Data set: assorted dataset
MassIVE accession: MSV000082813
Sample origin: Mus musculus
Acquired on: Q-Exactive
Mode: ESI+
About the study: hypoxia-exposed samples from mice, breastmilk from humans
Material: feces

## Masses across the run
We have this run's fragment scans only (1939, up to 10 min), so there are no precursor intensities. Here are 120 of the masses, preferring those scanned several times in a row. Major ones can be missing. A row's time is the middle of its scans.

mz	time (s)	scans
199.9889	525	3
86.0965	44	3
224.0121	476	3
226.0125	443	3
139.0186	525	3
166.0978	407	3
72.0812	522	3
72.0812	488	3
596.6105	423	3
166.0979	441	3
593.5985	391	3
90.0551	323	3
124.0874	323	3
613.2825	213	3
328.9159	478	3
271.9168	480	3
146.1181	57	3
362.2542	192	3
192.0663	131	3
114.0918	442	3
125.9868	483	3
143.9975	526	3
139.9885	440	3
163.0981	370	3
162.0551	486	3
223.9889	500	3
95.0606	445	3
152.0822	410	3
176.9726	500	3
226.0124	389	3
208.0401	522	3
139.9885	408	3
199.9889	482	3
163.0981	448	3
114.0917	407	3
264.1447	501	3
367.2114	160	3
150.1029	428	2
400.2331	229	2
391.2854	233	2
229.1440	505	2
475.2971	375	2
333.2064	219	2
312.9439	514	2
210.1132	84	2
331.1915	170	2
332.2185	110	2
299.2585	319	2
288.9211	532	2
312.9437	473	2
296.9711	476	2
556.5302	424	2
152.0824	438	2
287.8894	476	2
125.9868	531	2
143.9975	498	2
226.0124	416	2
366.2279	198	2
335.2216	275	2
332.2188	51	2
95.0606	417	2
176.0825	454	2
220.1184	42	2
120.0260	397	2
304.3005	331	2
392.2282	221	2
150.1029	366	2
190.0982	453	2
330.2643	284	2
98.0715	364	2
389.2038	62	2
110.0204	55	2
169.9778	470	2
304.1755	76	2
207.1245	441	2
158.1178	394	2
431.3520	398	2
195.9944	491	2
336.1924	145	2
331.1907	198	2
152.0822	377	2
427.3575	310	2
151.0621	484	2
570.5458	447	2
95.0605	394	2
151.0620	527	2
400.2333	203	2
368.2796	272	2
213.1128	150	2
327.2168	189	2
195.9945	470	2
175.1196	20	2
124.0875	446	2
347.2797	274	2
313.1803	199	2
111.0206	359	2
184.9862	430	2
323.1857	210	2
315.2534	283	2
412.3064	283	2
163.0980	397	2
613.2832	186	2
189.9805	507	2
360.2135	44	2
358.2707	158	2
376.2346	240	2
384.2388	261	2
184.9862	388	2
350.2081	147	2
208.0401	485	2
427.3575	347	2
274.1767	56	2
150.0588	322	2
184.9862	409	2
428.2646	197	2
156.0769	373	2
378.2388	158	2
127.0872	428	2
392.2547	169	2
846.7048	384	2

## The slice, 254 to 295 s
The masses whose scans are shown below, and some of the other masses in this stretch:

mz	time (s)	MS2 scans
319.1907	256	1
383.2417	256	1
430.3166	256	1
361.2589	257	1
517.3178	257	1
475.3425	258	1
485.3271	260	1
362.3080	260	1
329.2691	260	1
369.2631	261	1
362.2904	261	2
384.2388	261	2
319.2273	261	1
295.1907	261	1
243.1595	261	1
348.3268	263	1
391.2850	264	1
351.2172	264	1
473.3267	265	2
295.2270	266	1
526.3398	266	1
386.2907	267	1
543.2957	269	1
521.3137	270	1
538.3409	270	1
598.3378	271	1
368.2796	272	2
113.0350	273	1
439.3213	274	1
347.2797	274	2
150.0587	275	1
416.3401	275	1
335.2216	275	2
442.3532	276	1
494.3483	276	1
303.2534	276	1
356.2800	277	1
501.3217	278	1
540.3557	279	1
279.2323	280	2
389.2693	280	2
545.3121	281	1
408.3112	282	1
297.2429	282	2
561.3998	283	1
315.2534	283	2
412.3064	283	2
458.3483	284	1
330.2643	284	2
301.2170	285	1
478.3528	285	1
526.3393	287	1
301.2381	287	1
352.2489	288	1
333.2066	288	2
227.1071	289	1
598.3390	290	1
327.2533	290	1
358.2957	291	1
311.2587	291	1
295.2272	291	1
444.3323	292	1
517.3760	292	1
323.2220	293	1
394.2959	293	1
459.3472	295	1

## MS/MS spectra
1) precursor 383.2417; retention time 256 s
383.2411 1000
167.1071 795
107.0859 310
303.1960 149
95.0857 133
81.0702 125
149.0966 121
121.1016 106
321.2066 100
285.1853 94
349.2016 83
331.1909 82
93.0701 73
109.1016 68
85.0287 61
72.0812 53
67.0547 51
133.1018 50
C19H36NaO6+; most likely C19H36O6 as [M+Na]+. No structure assigned. Another ion of the same compound would help confirm this. Estimated probability 0.88.
Peak assignments:
67.0547 C5H7+
81.0702 C6H9+
85.0287 C4H5O2+
93.0701 C7H9+
95.0857 C7H11+
107.0859 C8H11+
109.1016 C8H13+
149.0966 C10H13O+
167.1071 C10H15O2+
383.2411 C19H36NaO6+ (precursor)

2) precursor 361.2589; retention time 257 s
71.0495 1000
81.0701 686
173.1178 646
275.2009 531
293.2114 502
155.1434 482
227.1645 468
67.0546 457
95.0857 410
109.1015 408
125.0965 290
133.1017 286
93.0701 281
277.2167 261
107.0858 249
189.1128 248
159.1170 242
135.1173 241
Appears at about the same time as scan 1, and the two masses fit one molecule, C19H36O6, as [M+Na]+ there and [M+H]+ here. A weak lead: FA 18:1;O4 methyl ester, C19H36O6, [M+H]+. Estimated probability 0.57.
Peak assignments:
67.0546 C5H7+
71.0495 C4H7O+
81.0701 C6H9+
93.0701 C7H9+
95.0857 C7H11+
107.0858 C8H11+
109.1015 C8H13+
125.0965 C8H13O+
135.1173 C10H15+
155.1434 C10H19O+
159.1170 C12H15+
173.1178 C9H17O3+
189.1128 C9H17O4+
227.1645 C13H23O3+
275.2009 C18H27O2+
277.2167 C18H29O2+
293.2114 C18H29O3+

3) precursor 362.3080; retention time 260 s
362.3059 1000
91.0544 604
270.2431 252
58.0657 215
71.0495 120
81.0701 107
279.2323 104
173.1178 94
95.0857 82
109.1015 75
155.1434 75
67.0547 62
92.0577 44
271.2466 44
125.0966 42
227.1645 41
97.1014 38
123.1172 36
Small ions: 155.1434 C10H19O+, 125.0966 C8H13O+, 123.1172 C9H15+, 109.1015 C8H13+, 97.1014 C7H13+, 95.0857 C7H11+, 91.0544 C7H7+, 81.0701 C6H9+, 71.0495 C4H7O+, 67.0547 C5H7+, 58.0657 C3H8N+.

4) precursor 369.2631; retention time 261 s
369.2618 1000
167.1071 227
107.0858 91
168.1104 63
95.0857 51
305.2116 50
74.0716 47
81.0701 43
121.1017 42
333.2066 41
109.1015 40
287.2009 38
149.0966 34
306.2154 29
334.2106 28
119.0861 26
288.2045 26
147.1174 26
Small ions: 149.0966 C10H13O+, 147.1174 C11H15+, 119.0861 C9H11+, 109.1015 C8H13+, 107.0858 C8H11+, 95.0857 C7H11+, 81.0701 C6H9+, 74.0716 C2H8N3+. Candidate ion formulas, none certain: C21H37O5+ 0.10. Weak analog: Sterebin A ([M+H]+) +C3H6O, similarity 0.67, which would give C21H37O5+.

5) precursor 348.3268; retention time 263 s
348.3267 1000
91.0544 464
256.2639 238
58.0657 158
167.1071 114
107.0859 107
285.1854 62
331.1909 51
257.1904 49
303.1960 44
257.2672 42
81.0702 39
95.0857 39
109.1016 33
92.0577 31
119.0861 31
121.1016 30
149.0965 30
C23H42NO+; most likely C23H42NO as [M]+. No structure assigned. Estimated probability 0.87.
Peak assignments:
58.0657 C3H8N+
81.0702 C6H9+
91.0544 C7H7+
95.0857 C7H11+
107.0859 C8H11+
109.1016 C8H13+
119.0861 C9H11+
149.0965 C10H13O+
256.2639 C16H34NO+ (loss of C7H8)
348.3267 C23H42NO+ (precursor)
Structure candidates for C23H42NO [M]+, most likely first:
0.17 C[N+](C)(CCCCCCCCCCCCCCO)Cc1ccccc1 (in silico)
0.83 other

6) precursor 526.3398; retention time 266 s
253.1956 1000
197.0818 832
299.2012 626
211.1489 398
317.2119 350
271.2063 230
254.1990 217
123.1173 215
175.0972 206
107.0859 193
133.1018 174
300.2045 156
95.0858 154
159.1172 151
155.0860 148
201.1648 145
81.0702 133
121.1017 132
Small ions: 159.1172 C12H15+, 155.0860 C12H11+, 123.1173 C9H15+, 107.0859 C8H11+, 95.0858 C7H11+, 81.0702 C6H9+.

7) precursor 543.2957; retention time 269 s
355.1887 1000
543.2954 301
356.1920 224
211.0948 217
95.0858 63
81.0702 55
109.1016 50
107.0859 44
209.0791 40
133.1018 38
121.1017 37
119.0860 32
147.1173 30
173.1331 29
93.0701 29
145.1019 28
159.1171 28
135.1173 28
Small ions: 109.1016 C8H13+, 95.0858 C7H11+, 81.0702 C6H9+.

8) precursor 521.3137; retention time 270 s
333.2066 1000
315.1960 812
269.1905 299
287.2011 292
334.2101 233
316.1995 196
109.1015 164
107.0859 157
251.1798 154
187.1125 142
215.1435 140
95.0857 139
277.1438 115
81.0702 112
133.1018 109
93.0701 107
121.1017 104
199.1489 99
Ion formula probably C29H45O8+. Estimated probability 0.63.
Peak assignments:
81.0702 C6H9+
93.0701 C7H9+
95.0857 C7H11+
107.0859 C8H11+
109.1015 C8H13+
187.1125 C13H15O+
199.1489 C15H19+
215.1435 C15H19O+
251.1798 C19H23+
269.1905 C19H25O+
277.1438 C16H21O4+
287.2011 C19H27O2+
315.1960 C20H27O3+
333.2066 C20H29O4+

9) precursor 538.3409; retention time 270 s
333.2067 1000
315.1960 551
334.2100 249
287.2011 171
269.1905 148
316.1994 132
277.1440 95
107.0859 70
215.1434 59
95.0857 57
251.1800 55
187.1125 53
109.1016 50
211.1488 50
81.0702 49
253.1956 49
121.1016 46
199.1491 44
Small ions: 109.1016 C8H13+, 107.0859 C8H11+, 95.0857 C7H11+.

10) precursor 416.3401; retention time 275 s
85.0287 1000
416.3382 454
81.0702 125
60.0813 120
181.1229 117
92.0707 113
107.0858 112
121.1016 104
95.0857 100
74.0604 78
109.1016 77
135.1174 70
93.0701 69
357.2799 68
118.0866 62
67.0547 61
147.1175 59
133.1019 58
Small ions: 147.1175 C11H15+, 135.1174 C10H15+, 118.0866 C5H12NO2+, 109.1016 C8H13+, 107.0858 C8H11+, 95.0857 C7H11+, 93.0701 C7H9+, 92.0707 C3H10NO2+, 85.0287 C4H5O2+, 81.0702 C6H9+, 74.0604 C3H8NO+, 67.0547 C5H7+, 60.0813 C3H10N+.

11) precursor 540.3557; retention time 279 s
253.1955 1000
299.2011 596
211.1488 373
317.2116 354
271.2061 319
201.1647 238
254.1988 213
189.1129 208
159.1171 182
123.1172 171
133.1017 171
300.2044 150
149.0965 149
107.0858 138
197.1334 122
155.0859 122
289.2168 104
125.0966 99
Small ions: 159.1171 C12H15+, 155.0859 C12H11+, 149.0965 C10H13O+, 125.0966 C8H13O+, 123.1172 C9H15+, 107.0858 C8H11+.

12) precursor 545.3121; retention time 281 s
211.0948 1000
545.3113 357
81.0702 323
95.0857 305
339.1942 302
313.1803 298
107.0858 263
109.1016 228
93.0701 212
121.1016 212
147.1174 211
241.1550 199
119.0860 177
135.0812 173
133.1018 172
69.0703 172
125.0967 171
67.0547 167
Small ions: 147.1174 C11H15+, 135.0812 C9H11O+, 125.0967 C8H13O+, 119.0860 C9H11+, 109.1016 C8H13+, 107.0858 C8H11+, 95.0857 C7H11+, 93.0701 C7H9+, 81.0702 C6H9+, 69.0703 C5H9+, 67.0547 C5H7+.

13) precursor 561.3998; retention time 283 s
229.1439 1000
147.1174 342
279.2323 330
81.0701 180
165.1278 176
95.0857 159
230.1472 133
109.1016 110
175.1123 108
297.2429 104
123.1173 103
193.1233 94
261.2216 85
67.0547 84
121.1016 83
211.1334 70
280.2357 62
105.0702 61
Composition C30H57O9+; not identified further. Estimated probability 0.96.
Peak assignments:
67.0547 C5H7+
81.0701 C6H9+
95.0857 C7H11+
105.0702 C8H9+
109.1016 C8H13+
123.1173 C9H15+
147.1174 C11H15+
165.1278 C11H17O+
175.1123 C12H15O+
193.1233 C12H17O2+
211.1334 C12H19O3+
229.1439 C12H21O4+
261.2216 C18H29O+
279.2323 C18H31O2+
297.2429 C18H33O3+

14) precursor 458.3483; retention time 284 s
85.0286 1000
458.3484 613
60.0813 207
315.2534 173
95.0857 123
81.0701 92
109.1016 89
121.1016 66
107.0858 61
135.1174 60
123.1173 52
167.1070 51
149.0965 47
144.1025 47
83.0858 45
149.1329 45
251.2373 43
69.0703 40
[M+H]+ of CAR 18:1;O2, C25H47NO6 (rule-based lipid annotation).
Peak assignments:
60.0813 C3H10N+
81.0701 C6H9+
83.0858 C6H11+
85.0286 C4H5O2+
95.0857 C7H11+
107.0858 C8H11+
109.1016 C8H13+
123.1173 C9H15+
135.1174 C10H15+
144.1025 C7H14NO2+
149.0965 C10H13O+
149.1329 C11H17+
167.1070 C10H15O2+
251.2373 C17H31O+
315.2534 C18H35O4+
458.3484 C25H48NO6+ (precursor)

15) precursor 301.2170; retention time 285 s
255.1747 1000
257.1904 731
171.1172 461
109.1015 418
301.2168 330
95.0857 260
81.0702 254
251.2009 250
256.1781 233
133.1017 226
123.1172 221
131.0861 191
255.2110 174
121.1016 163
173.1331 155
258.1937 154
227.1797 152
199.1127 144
Composition C20H29O2+; not identified further. Estimated probability 1.00.
Peak assignments:
81.0702 C6H9+
95.0857 C7H11+
109.1015 C8H13+
123.1172 C9H15+
131.0861 C10H11+
171.1172 C13H15+
173.1331 C13H17+
199.1127 C14H15O+
227.1797 C17H23+ (loss of C3H6O2)
251.2009 C16H27O2+ (loss of C4H2)
255.1747 C18H23O+ (loss of C2H6O)
255.2110 C19H27+ (loss of CH2O2)
257.1904 C18H25O+ (loss of C2H4O)
301.2168 C20H29O2+ (precursor)

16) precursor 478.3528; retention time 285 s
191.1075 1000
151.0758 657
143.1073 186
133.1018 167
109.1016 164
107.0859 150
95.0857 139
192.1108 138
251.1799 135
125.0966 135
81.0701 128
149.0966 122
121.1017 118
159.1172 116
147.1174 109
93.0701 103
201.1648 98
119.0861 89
C28H48NO5+; most likely C28H44O5 as [M+NH4]+. No structure assigned. Estimated probability 0.99. Likely class: Prenol lipids.
Peak assignments:
81.0701 C6H9+
93.0701 C7H9+
95.0857 C7H11+
107.0859 C8H11+
109.1016 C8H13+
119.0861 C9H11+
125.0966 C8H13O+
143.1073 C8H15O2+
147.1174 C11H15+
149.0966 C10H13O+
151.0758 C9H11O2+
159.1172 C12H15+
191.1075 C12H15O2+
201.1648 C15H21+
251.1799 C19H23+

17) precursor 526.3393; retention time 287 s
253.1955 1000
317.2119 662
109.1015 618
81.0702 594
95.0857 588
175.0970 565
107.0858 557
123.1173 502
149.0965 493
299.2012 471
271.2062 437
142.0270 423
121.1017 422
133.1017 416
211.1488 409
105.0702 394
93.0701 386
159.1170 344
Candidate ion formulas, none certain: C28H48NO8+ 0.55. Under C28H48NO8+: peaks explained: 317.2119 C20H29O3+, 271.2062 C19H27O+, 253.1955 C19H25+, 211.1488 C16H19+, 175.0970 C8H15O4+, 159.1170 C12H15+, 149.0965 C10H13O+, 123.1173 C9H15+, 109.1015 C8H13+, 107.0858 C8H11+, 105.0702 C8H9+, 95.0857 C7H11+, 93.0701 C7H9+, 81.0702 C6H9+.

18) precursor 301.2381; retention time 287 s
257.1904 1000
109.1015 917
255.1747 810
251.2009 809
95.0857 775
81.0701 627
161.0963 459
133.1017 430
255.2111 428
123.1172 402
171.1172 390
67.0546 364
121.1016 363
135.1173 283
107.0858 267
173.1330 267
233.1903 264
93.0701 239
C17H33O4+; most likely C17H32O4 as [M+H]+. No structure assigned. Estimated probability 0.93. Likely class: Fatty Acyls.
Peak assignments:
67.0546 C5H7+
81.0701 C6H9+
93.0701 C7H9+
95.0857 C7H11+
107.0858 C8H11+
109.1015 C8H13+
123.1172 C9H15+
135.1173 C10H15+
161.0963 C11H13O+
233.1903 C16H25O+
251.2009 C16H27O2+
Structure candidates for C17H32O4 [M+H]+, most likely first:
0.49 methyl 16-hydroxy-9-oxohexadecanoate, COC(=O)CCCCCCCC(=O)CCCCCCCO
0.05 methyl 16-hydroxy-8-oxohexadecanoate, COC(=O)CCCCCCC(=O)CCCCCCCCO
0.46 other

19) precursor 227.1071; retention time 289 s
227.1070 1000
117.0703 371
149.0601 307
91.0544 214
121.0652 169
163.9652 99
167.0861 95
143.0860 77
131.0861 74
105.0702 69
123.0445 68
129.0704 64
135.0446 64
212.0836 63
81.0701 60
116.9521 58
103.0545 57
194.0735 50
Composition C15H15O2+; not identified further. Estimated probability 1.00.
Peak assignments:
81.0701 C6H9+
91.0544 C7H7+
103.0545 C8H7+
105.0702 C8H9+
117.0703 C9H9+
121.0652 C8H9O+
123.0445 C7H7O2+
129.0704 C10H9+ (loss of C5H6O2)
131.0861 C10H11+ (loss of C5H4O2)
135.0446 C8H7O2+ (loss of C7H8)
143.0860 C11H11+ (loss of C4H4O2)
149.0601 C9H9O2+ (loss of C6H6)
167.0861 C13H11+ (loss of C2H4O2)
194.0735 C14H10O+•
212.0836 C14H12O2+•
227.1070 C15H15O2+ (precursor)

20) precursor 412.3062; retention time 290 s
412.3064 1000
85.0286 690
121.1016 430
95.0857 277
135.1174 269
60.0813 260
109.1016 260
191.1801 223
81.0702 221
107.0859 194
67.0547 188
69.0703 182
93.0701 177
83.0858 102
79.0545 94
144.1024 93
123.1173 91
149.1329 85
CAR 16:2;O, C23H41NO5, [M+H]+; acylcarnitine by its class-specific fragments.
Peak assignments:
60.0813 C3H10N+
67.0547 C5H7+
69.0703 C5H9+
79.0545 C6H7+
81.0702 C6H9+
83.0858 C6H11+
85.0286 C4H5O2+
93.0701 C7H9+
95.0857 C7H11+
107.0859 C8H11+
109.1016 C8H13+
123.1173 C9H15+
135.1174 C10H15+
144.1024 C7H14NO2+
149.1329 C11H17+
191.1801 C14H23+
412.3064 C23H42NO5+ (precursor)

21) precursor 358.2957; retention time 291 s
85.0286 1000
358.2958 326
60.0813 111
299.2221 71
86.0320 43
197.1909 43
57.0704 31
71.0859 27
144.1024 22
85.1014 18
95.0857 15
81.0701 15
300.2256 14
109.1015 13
CAR 13:0, C20H39NO4, [M+H]+; acylcarnitine by its class-specific fragments. Branching and the place of the chain on the backbone are not determined.
Peak assignments:
60.0813 C3H10N+
85.0286 C4H5O2+
197.1909 C13H25O+
299.2221 C17H31O4+ (loss of C3H9N)
358.2958 C20H40NO4+ (precursor)

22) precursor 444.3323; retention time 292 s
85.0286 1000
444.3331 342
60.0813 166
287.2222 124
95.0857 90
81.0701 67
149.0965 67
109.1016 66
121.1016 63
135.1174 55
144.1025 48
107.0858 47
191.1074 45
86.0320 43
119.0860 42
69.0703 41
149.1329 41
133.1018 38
Level 3: CAR 17:1;O2 | C24H45NO6 | [M+H]+.
Peak assignments:
60.0813 C3H10N+
69.0703 C5H9+
81.0701 C6H9+
85.0286 C4H5O2+
95.0857 C7H11+
107.0858 C8H11+
109.1016 C8H13+
119.0860 C9H11+
135.1174 C10H15+
144.1025 C7H14NO2+
149.0965 C10H13O+
149.1329 C11H17+
191.1074 C12H15O2+
287.2222 C16H31O4+
444.3331 C24H46NO6+ (precursor)

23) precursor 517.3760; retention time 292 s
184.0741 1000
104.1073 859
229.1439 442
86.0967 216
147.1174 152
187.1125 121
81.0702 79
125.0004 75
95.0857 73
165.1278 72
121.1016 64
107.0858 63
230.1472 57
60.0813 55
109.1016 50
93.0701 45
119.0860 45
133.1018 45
Small ions: 165.1278 C11H17O+, 147.1174 C11H15+, 107.0858 C8H11+, 104.1073 C5H14NO+, 95.0857 C7H11+, 86.0967 C5H12N+, 81.0702 C6H9+, 60.0813 C3H10N+. Candidate ion formulas, none certain: C29H49N4O4+ 0.20.

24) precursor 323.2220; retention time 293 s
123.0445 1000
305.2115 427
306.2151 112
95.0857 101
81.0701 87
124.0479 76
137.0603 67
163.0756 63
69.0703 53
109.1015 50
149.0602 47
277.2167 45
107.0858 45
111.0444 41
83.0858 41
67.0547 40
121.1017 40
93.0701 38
Composition C19H31O4+; not identified further. Estimated probability 1.00.
Peak assignments:
67.0547 C5H7+
69.0703 C5H9+
81.0701 C6H9+
83.0858 C6H11+
95.0857 C7H11+
107.0858 C8H11+
109.1015 C8H13+
111.0444 C6H7O2+
123.0445 C7H7O2+
137.0603 C8H9O2+
149.0602 C9H9O2+
163.0756 C10H11O2+
277.2167 C18H29O2+ (loss of CH2O2)
305.2115 C19H29O3+ (loss of H2O)

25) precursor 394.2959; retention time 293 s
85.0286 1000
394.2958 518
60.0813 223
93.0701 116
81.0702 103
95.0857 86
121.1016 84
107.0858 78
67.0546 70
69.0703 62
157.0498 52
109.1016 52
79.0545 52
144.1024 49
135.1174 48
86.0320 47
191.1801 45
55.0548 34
Composition C23H40NO4+; not identified further. Estimated probability 1.00. Likely class: Fatty Acyls.
Peak assignments:
60.0813 C3H10N+
67.0546 C5H7+
69.0703 C5H9+
79.0545 C6H7+
81.0702 C6H9+
85.0286 C4H5O2+
93.0701 C7H9+
95.0857 C7H11+
107.0858 C8H11+
109.1016 C8H13+
135.1174 C10H15+
144.1024 C7H14NO2+
157.0498 C7H9O4+
191.1801 C14H23+
394.2958 C23H40NO4+ (precursor)

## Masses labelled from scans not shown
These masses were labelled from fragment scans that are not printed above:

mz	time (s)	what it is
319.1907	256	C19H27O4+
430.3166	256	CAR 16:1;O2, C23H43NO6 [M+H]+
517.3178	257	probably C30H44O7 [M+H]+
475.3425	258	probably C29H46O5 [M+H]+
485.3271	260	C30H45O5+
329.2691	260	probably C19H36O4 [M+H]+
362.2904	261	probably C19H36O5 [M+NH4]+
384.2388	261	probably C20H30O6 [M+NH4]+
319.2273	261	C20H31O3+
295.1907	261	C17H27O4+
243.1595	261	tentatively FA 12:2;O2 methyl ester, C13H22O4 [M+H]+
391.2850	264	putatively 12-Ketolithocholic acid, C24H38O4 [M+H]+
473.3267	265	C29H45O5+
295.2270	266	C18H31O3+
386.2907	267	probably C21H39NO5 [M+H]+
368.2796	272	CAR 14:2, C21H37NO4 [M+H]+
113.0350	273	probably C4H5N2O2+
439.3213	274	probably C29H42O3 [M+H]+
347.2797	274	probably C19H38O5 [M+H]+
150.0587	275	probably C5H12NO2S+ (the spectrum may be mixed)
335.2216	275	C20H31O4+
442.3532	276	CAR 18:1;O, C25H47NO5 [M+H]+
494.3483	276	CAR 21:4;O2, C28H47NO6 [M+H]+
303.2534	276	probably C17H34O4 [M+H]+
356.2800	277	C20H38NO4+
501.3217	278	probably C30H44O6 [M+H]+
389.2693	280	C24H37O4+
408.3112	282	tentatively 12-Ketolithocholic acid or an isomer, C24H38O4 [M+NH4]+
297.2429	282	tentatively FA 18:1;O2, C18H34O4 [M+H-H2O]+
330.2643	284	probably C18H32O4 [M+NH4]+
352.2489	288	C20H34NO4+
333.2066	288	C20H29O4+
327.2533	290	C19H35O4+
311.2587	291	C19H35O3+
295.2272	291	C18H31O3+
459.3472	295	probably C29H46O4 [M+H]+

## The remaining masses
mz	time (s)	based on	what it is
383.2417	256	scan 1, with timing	probably [M+Na]+ of the molecule that gives 361.2589 (tentatively FA 18:1;O4 methyl ester)
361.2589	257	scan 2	tentatively FA 18:1;O4 methyl ester, C19H36O6 [M+H]+
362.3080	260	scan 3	no label
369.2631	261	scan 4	no label
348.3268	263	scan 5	probably C23H42NO [M]+
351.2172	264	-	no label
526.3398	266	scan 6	no label
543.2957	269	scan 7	no label
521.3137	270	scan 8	tentatively C29H45O8+
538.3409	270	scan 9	no label
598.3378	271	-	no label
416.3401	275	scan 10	no label
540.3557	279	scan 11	no label
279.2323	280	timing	probably [M+H-2H2O]+ of the molecule that gives 297.2429 (tentatively FA 18:1;O2)
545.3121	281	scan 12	no label
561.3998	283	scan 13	C30H57O9+
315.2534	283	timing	probably [M+H]+ of the molecule that gives 297.2429 (tentatively FA 18:1;O2)
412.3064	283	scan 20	CAR 16:2;O, C23H41NO5 [M+H]+
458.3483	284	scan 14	CAR 18:1;O2, C25H47NO6 [M+H]+
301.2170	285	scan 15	C20H29O2+
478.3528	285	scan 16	probably C28H44O5 [M+NH4]+
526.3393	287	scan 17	no label
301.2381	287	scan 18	probably C17H32O4 [M+H]+
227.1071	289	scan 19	C15H15O2+
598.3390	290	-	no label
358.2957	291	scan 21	CAR 13:0, C20H39NO4 [M+H]+
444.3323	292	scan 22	CAR 17:1;O2, C24H45NO6 [M+H]+
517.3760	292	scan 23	no label
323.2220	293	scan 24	C19H31O4+
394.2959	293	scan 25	C23H40NO4+

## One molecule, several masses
- At 257 s, 2 masses probably come from one molecule, tentatively FA 18:1;O4 methyl ester (C19H36O6): 361.2589 [M+H]+ and 383.2417 [M+Na]+.
- At 282 s, 3 masses probably come from one molecule, tentatively FA 18:1;O2 (C18H34O4): 297.2429 [M+H-H2O]+, 315.2534 [M+H]+ and 279.2323 [M+H-2H2O]+.